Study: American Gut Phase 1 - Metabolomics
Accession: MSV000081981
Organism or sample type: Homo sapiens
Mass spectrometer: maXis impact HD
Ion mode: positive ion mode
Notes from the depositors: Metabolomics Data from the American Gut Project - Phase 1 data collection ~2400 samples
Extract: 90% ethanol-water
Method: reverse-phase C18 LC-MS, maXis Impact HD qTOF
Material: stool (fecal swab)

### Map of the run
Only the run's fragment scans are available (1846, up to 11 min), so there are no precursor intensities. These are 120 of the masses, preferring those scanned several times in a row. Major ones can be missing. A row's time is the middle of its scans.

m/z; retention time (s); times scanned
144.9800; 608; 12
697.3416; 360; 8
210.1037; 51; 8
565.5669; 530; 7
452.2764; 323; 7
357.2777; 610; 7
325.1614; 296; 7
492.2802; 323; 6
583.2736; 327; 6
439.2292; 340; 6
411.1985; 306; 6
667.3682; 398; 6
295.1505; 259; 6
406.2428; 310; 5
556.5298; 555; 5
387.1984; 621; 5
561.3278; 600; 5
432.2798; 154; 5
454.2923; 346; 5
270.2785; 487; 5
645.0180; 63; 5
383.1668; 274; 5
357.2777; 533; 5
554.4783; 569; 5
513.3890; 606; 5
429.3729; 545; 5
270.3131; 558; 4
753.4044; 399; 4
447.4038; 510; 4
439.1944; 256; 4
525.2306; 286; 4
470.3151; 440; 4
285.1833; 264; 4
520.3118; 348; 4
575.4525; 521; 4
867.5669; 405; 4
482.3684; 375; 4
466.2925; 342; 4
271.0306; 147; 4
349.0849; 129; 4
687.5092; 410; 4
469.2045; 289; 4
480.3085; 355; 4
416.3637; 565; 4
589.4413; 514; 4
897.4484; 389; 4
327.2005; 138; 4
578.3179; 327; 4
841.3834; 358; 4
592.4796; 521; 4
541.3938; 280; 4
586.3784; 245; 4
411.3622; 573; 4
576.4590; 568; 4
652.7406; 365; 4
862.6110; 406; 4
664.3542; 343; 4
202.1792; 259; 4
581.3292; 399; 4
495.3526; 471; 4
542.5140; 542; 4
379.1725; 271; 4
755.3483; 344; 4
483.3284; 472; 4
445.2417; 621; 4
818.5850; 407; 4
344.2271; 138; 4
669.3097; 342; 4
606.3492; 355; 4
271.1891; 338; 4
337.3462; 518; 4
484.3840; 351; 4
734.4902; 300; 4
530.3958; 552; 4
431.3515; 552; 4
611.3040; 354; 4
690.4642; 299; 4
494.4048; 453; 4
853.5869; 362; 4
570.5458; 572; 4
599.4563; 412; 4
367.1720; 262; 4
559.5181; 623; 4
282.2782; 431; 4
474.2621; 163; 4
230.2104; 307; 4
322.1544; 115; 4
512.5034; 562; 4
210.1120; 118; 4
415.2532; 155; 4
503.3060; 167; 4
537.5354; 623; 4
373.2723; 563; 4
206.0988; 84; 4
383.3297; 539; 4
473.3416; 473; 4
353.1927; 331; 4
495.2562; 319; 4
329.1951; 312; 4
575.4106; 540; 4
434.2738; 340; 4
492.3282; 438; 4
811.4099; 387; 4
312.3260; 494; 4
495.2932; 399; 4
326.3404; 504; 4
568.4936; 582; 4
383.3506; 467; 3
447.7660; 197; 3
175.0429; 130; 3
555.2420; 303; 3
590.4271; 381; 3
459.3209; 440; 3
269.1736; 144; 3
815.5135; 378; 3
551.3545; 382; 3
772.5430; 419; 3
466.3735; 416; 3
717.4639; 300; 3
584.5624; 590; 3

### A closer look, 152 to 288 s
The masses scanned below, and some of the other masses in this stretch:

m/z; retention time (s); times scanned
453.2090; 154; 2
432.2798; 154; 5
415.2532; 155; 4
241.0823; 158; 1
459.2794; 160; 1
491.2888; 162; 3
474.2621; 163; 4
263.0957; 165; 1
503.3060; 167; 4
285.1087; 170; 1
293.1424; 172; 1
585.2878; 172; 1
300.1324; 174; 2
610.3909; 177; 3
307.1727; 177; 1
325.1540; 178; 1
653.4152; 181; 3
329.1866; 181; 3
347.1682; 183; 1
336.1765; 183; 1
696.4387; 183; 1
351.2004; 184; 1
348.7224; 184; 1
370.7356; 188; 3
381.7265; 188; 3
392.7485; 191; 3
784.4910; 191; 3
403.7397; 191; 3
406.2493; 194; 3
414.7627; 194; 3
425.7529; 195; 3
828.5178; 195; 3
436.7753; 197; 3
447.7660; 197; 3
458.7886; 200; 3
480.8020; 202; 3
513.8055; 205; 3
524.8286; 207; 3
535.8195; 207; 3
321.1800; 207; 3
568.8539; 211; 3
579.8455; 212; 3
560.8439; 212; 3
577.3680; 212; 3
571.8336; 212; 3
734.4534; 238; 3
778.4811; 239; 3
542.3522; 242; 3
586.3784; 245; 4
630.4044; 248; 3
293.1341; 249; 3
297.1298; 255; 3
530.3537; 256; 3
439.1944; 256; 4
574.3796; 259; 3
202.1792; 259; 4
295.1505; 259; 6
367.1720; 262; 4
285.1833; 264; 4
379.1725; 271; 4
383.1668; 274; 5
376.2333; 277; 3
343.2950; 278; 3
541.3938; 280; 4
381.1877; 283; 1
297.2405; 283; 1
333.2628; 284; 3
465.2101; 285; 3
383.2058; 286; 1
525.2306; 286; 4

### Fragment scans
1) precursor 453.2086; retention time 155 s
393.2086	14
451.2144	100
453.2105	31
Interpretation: Ion formula C18H38KO10+; adduct and structure open. This ion alone may not settle the call. Some main peaks are unassigned, so the spectrum may be mixed.

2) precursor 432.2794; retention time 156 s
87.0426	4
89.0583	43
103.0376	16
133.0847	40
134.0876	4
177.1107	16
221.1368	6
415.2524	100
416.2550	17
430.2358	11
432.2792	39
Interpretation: Neutral losses: NH3 to 415.2524. Tentatively Nonaethylene glycol, OCCOCCOCCOCCOCCOCCOCCOCCOCCO (C18H38O10, [M+NH4]+). This ion alone may not settle the call. Estimated probability 0.56.

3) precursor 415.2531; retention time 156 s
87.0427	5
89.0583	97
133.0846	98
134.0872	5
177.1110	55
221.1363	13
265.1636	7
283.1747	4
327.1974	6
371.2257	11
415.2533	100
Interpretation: Comes out with scan 2, and the two masses fit one molecule, C18H38O10, as [M+NH4]+ there and [M+H]+ here. The ion is then C18H39O10+.

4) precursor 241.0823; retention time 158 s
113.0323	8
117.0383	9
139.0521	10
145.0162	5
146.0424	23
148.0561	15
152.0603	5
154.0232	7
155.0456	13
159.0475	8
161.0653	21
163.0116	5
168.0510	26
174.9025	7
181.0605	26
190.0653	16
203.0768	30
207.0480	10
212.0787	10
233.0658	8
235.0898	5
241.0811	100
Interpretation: Neutral losses: C2H4O2 to 181.0605.

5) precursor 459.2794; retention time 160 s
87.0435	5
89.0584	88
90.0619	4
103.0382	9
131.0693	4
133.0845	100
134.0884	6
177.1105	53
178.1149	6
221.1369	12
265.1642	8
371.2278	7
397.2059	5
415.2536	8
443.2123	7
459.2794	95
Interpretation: Ion formula C20H43O11+; adduct and structure open. This scan alone may not settle the call.

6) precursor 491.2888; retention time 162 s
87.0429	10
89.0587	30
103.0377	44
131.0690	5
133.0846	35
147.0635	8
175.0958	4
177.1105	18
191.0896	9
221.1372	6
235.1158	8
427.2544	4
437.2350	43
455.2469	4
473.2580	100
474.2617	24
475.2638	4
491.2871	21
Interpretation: Tentative composition C28H44O5P+. This spectrum alone may not be enough to confirm it.

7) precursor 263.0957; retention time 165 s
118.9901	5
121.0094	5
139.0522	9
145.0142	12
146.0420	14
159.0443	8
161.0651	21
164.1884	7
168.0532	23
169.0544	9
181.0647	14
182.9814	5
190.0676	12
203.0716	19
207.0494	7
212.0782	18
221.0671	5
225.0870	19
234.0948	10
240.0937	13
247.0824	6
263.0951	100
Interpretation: Unassigned.

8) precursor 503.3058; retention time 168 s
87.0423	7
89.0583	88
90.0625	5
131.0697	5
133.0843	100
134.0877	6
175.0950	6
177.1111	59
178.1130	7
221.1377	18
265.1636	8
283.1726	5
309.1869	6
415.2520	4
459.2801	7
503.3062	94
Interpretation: Ion formula C22H47O12+; adduct and structure open. This scan alone may not settle the call.

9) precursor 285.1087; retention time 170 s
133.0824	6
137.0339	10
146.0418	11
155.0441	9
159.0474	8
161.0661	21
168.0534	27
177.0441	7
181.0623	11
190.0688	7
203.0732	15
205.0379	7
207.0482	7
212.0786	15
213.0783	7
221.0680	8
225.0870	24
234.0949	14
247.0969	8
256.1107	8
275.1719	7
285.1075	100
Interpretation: Neutral losses: C2H4O2 to 225.0870. Tentative composition C15H18NaO4+. This scan alone may not settle the call.

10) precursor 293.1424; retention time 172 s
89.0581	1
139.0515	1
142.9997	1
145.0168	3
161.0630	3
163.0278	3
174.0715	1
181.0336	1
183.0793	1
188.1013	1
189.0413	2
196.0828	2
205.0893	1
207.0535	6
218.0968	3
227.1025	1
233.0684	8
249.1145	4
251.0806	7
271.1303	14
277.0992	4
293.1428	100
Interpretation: Reads as calcium adduct ion (CaC15H25O3+). Estimated probability 0.55.

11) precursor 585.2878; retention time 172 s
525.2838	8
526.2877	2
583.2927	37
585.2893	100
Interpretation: Tentative composition C24H50KO13+. This scan alone may not settle the call.

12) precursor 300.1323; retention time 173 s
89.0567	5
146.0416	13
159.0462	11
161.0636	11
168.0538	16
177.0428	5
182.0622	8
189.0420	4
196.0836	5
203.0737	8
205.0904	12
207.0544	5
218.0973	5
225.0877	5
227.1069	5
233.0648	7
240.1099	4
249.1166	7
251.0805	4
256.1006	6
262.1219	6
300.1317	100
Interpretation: Tentative composition C11H19ClN7O+. This scan alone may not settle the call.

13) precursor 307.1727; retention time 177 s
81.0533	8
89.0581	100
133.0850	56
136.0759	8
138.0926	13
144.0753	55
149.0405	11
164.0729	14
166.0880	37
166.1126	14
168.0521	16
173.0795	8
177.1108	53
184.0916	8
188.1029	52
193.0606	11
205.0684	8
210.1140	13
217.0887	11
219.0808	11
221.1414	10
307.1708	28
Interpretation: By mass alone: 136.0759 C8H10NO+.

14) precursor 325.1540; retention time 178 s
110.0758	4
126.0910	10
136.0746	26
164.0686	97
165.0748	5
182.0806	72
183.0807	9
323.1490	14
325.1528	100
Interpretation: Tentative composition C19H21N2O3+. This scan alone may not settle the call.

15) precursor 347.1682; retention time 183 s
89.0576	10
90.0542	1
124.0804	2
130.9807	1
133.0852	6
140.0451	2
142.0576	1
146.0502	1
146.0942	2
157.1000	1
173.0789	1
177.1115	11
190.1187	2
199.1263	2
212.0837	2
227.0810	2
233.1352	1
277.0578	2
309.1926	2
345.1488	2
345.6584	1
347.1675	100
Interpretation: Tentative composition C14H28NaO8+. This ion alone may not settle the call.

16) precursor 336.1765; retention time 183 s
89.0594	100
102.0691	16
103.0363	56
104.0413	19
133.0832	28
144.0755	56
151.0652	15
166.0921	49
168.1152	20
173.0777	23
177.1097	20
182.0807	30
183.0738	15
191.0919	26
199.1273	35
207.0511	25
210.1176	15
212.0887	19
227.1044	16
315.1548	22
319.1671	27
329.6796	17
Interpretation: By mass alone: 144.0755 C5H10N3O2+, 89.0594 C4H9O2+. Commonly read as 89.0594 (polyethylene glycol unit), though other structures fit.

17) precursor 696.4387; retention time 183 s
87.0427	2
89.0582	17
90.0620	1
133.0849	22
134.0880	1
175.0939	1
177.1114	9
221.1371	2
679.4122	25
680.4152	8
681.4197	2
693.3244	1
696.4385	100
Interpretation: Neutral losses: NH3 to 679.4122. Likely HO-PEG15-OH, OCCOCCOCCOCCOCCOCCOCCOCCOCCOCCOCCOCCOCCOCCOCCO (C30H62O16, [M+NH4]+). Estimated probability 0.76. Class: Organooxygen compounds.
Candidates for C30H62O16 [M+NH4]+, with the chance of each: 76% HO-PEG15-OH, OCCOCCOCCOCCOCCOCCOCCOCCOCCOCCOCCOCCOCCOCCOCCO | 24% other

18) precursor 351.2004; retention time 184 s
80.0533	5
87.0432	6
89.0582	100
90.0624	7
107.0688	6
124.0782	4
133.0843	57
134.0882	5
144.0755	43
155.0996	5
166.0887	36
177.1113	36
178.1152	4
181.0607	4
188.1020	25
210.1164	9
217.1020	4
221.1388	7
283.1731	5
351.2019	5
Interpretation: Tentative composition C16H31O8+. This ion alone may not settle the call. Some main peaks are unassigned, so the spectrum may be mixed.

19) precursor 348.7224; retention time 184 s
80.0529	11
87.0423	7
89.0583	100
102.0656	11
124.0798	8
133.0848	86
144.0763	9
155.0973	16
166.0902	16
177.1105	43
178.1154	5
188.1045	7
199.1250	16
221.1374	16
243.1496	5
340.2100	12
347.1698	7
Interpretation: By mass alone: 144.0763 C5H10N3O2+, 102.0656 C3H8N3O+.

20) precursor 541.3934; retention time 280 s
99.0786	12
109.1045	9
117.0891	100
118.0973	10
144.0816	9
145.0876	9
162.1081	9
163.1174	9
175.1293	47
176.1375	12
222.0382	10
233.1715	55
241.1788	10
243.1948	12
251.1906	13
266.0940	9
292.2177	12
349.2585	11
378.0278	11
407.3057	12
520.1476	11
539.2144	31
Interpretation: Ion formula C27H57O10+; adduct and structure open. Some main peaks are unassigned, so the spectrum may be mixed.

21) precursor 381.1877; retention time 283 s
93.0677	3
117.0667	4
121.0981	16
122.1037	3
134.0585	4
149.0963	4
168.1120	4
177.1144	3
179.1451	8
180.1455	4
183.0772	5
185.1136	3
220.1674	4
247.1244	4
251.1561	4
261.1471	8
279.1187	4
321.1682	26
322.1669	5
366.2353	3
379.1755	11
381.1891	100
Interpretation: Tentative composition C18H30NaO7+. Estimated probability 0.60.

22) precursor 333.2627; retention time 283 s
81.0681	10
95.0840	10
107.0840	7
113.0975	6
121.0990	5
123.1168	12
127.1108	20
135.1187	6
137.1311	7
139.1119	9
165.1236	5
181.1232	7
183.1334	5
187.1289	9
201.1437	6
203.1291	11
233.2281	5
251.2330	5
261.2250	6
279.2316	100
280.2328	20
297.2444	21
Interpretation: Neutral losses: 3 H2O to 279.2316. C18H37O5+; most likely C18H36O5 as [M+H]+. No structure assigned. This scan alone may not settle the call. Estimated probability 0.74.

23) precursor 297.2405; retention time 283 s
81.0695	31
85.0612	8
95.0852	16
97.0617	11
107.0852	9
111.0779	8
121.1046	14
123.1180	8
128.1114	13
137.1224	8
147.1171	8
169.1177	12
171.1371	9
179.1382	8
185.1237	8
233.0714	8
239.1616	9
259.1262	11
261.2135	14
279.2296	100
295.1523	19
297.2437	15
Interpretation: Comes out with scan 22, and the two masses fit one molecule, C18H36O5, as [M+H]+ there and [M+H-2H2O]+ here. So this ion is probably C18H33O3+.

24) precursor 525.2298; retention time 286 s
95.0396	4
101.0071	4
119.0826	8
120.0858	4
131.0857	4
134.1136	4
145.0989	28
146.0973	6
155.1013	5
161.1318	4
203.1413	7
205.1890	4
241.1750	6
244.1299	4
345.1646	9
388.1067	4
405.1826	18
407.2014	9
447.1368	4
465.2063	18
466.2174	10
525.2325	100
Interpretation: Neutral losses: C2H4O2 to 465.2063, C6H12O6 to 345.1646. Tentative composition C24H38NaO11+. Estimated probability 0.84.

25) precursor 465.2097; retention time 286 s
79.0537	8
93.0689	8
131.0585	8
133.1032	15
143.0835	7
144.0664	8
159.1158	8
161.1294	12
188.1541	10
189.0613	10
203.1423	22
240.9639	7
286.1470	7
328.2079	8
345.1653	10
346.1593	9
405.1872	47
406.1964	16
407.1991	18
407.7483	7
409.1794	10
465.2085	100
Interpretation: Neutral losses: C2H4O2 to 405.1872. Tentative composition C22H34NaO9+. Estimated probability 0.82.

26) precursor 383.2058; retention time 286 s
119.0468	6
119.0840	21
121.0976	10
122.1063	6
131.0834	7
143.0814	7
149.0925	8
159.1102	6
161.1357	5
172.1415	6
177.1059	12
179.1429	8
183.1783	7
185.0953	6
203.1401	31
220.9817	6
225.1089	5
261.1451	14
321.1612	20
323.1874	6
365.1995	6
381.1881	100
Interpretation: Tentative composition C20H31O7+.

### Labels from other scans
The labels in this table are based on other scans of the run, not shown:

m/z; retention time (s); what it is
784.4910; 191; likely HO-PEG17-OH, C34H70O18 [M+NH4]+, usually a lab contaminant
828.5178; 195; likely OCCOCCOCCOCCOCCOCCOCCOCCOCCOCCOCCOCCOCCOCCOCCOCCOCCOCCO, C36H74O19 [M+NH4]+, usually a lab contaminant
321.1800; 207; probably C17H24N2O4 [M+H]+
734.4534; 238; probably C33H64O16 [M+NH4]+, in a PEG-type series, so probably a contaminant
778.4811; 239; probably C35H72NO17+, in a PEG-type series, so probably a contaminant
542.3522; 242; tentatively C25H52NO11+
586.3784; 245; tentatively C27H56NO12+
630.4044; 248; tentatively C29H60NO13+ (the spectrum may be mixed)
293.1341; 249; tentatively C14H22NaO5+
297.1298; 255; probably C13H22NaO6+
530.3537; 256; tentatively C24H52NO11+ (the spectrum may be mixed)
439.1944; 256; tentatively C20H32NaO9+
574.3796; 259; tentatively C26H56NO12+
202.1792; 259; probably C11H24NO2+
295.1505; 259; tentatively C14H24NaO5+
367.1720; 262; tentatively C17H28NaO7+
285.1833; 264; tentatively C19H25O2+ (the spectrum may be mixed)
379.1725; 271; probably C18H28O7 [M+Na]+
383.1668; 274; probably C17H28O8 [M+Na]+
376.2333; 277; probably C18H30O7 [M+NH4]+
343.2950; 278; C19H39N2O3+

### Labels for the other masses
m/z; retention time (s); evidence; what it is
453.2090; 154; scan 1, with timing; probably [M+K]+ of the molecule that gives 432.2798 (tentatively Nonaethylene glycol), usually a lab contaminant
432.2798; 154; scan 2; tentatively Nonaethylene glycol, C18H38O10 [M+NH4]+, usually a lab contaminant
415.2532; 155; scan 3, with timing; probably [M+H]+ of the molecule that gives 432.2798 (tentatively Nonaethylene glycol), usually a lab contaminant
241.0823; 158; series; probably an ethoxylated polymer, one of a series 44.026 Da apart in neutral mass
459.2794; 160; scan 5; probably C20H43O11+
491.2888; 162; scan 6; tentatively C28H44O5P+
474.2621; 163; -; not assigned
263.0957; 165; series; probably an ethoxylated polymer, one of a series 44.026 Da apart in neutral mass
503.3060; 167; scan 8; probably C22H47O12+
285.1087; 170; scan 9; tentatively C15H18NaO4+, in a PEG-type series, so probably a contaminant
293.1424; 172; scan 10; probably a calcium adduct ion
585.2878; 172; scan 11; tentatively C24H50KO13+
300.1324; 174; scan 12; tentatively C11H19ClN7O+
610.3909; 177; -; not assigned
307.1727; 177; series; probably an ethoxylated polymer, one of a series 44.026 Da apart in neutral mass
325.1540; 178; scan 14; tentatively C19H21N2O3+
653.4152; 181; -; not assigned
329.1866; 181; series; probably an ethoxylated polymer, one of a series 44.026 Da apart in neutral mass
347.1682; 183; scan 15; tentatively C14H28NaO8+
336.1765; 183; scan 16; not assigned
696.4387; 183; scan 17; likely HO-PEG15-OH, C30H62O16 [M+NH4]+, usually a lab contaminant
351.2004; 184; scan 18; tentatively C16H31O8+ (the spectrum may be mixed), in a PEG-type series, so probably a contaminant
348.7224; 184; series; probably an ethoxylated polymer, one of a series 44.026 Da apart in neutral mass
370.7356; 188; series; probably an ethoxylated polymer, one of a series 44.026 Da apart in neutral mass
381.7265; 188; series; probably an ethoxylated polymer, one of a series 44.026 Da apart in neutral mass
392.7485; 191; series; probably an ethoxylated polymer, one of a series 44.026 Da apart in neutral mass
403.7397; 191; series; probably an ethoxylated polymer, one of a series 44.026 Da apart in neutral mass
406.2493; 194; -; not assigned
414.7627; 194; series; probably an ethoxylated polymer, one of a series 44.026 Da apart in neutral mass
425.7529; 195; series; probably an ethoxylated polymer, one of a series 44.026 Da apart in neutral mass
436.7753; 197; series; probably an ethoxylated polymer, one of a series 44.026 Da apart in neutral mass
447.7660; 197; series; probably an ethoxylated polymer, one of a series 44.026 Da apart in neutral mass
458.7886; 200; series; probably an ethoxylated polymer, one of a series 44.026 Da apart in neutral mass
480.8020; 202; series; probably an ethoxylated polymer, one of a series 44.026 Da apart in neutral mass
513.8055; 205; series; probably an ethoxylated polymer, one of a series 44.026 Da apart in neutral mass
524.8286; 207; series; probably an ethoxylated polymer, one of a series 44.026 Da apart in neutral mass
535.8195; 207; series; probably an ethoxylated polymer, one of a series 44.026 Da apart in neutral mass
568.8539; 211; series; probably an ethoxylated polymer, one of a series 44.026 Da apart in neutral mass
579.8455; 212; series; probably an ethoxylated polymer, one of a series 44.026 Da apart in neutral mass
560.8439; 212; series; probably an ethoxylated polymer, one of a series 44.026 Da apart in neutral mass
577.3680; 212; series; probably an ethoxylated polymer, one of a series 44.026 Da apart in neutral mass
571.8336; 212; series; probably an ethoxylated polymer, one of a series 44.026 Da apart in neutral mass
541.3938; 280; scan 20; probably C27H57O10+ (the spectrum may be mixed)
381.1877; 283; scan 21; tentatively C18H30NaO7+
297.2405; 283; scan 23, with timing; probably [M+H-2H2O]+ of the molecule that gives 333.2628 (C18H36O5)
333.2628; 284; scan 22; probably C18H36O5 [M+H]+
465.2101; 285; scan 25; tentatively C22H34NaO9+
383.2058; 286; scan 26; tentatively C20H31O7+
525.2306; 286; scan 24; tentatively C24H38NaO11+

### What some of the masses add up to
- At 154 s, 3 masses probably come from one molecule, tentatively Nonaethylene glycol (C18H38O10), usually a lab contaminant: 432.2798 [M+NH4]+, 415.2532 [M+H]+ and 453.2090 [M+K]+.
- At 284 s, 2 masses probably come from one molecule, C18H36O5: 333.2628 [M+H]+ and 297.2405 [M+H-2H2O]+.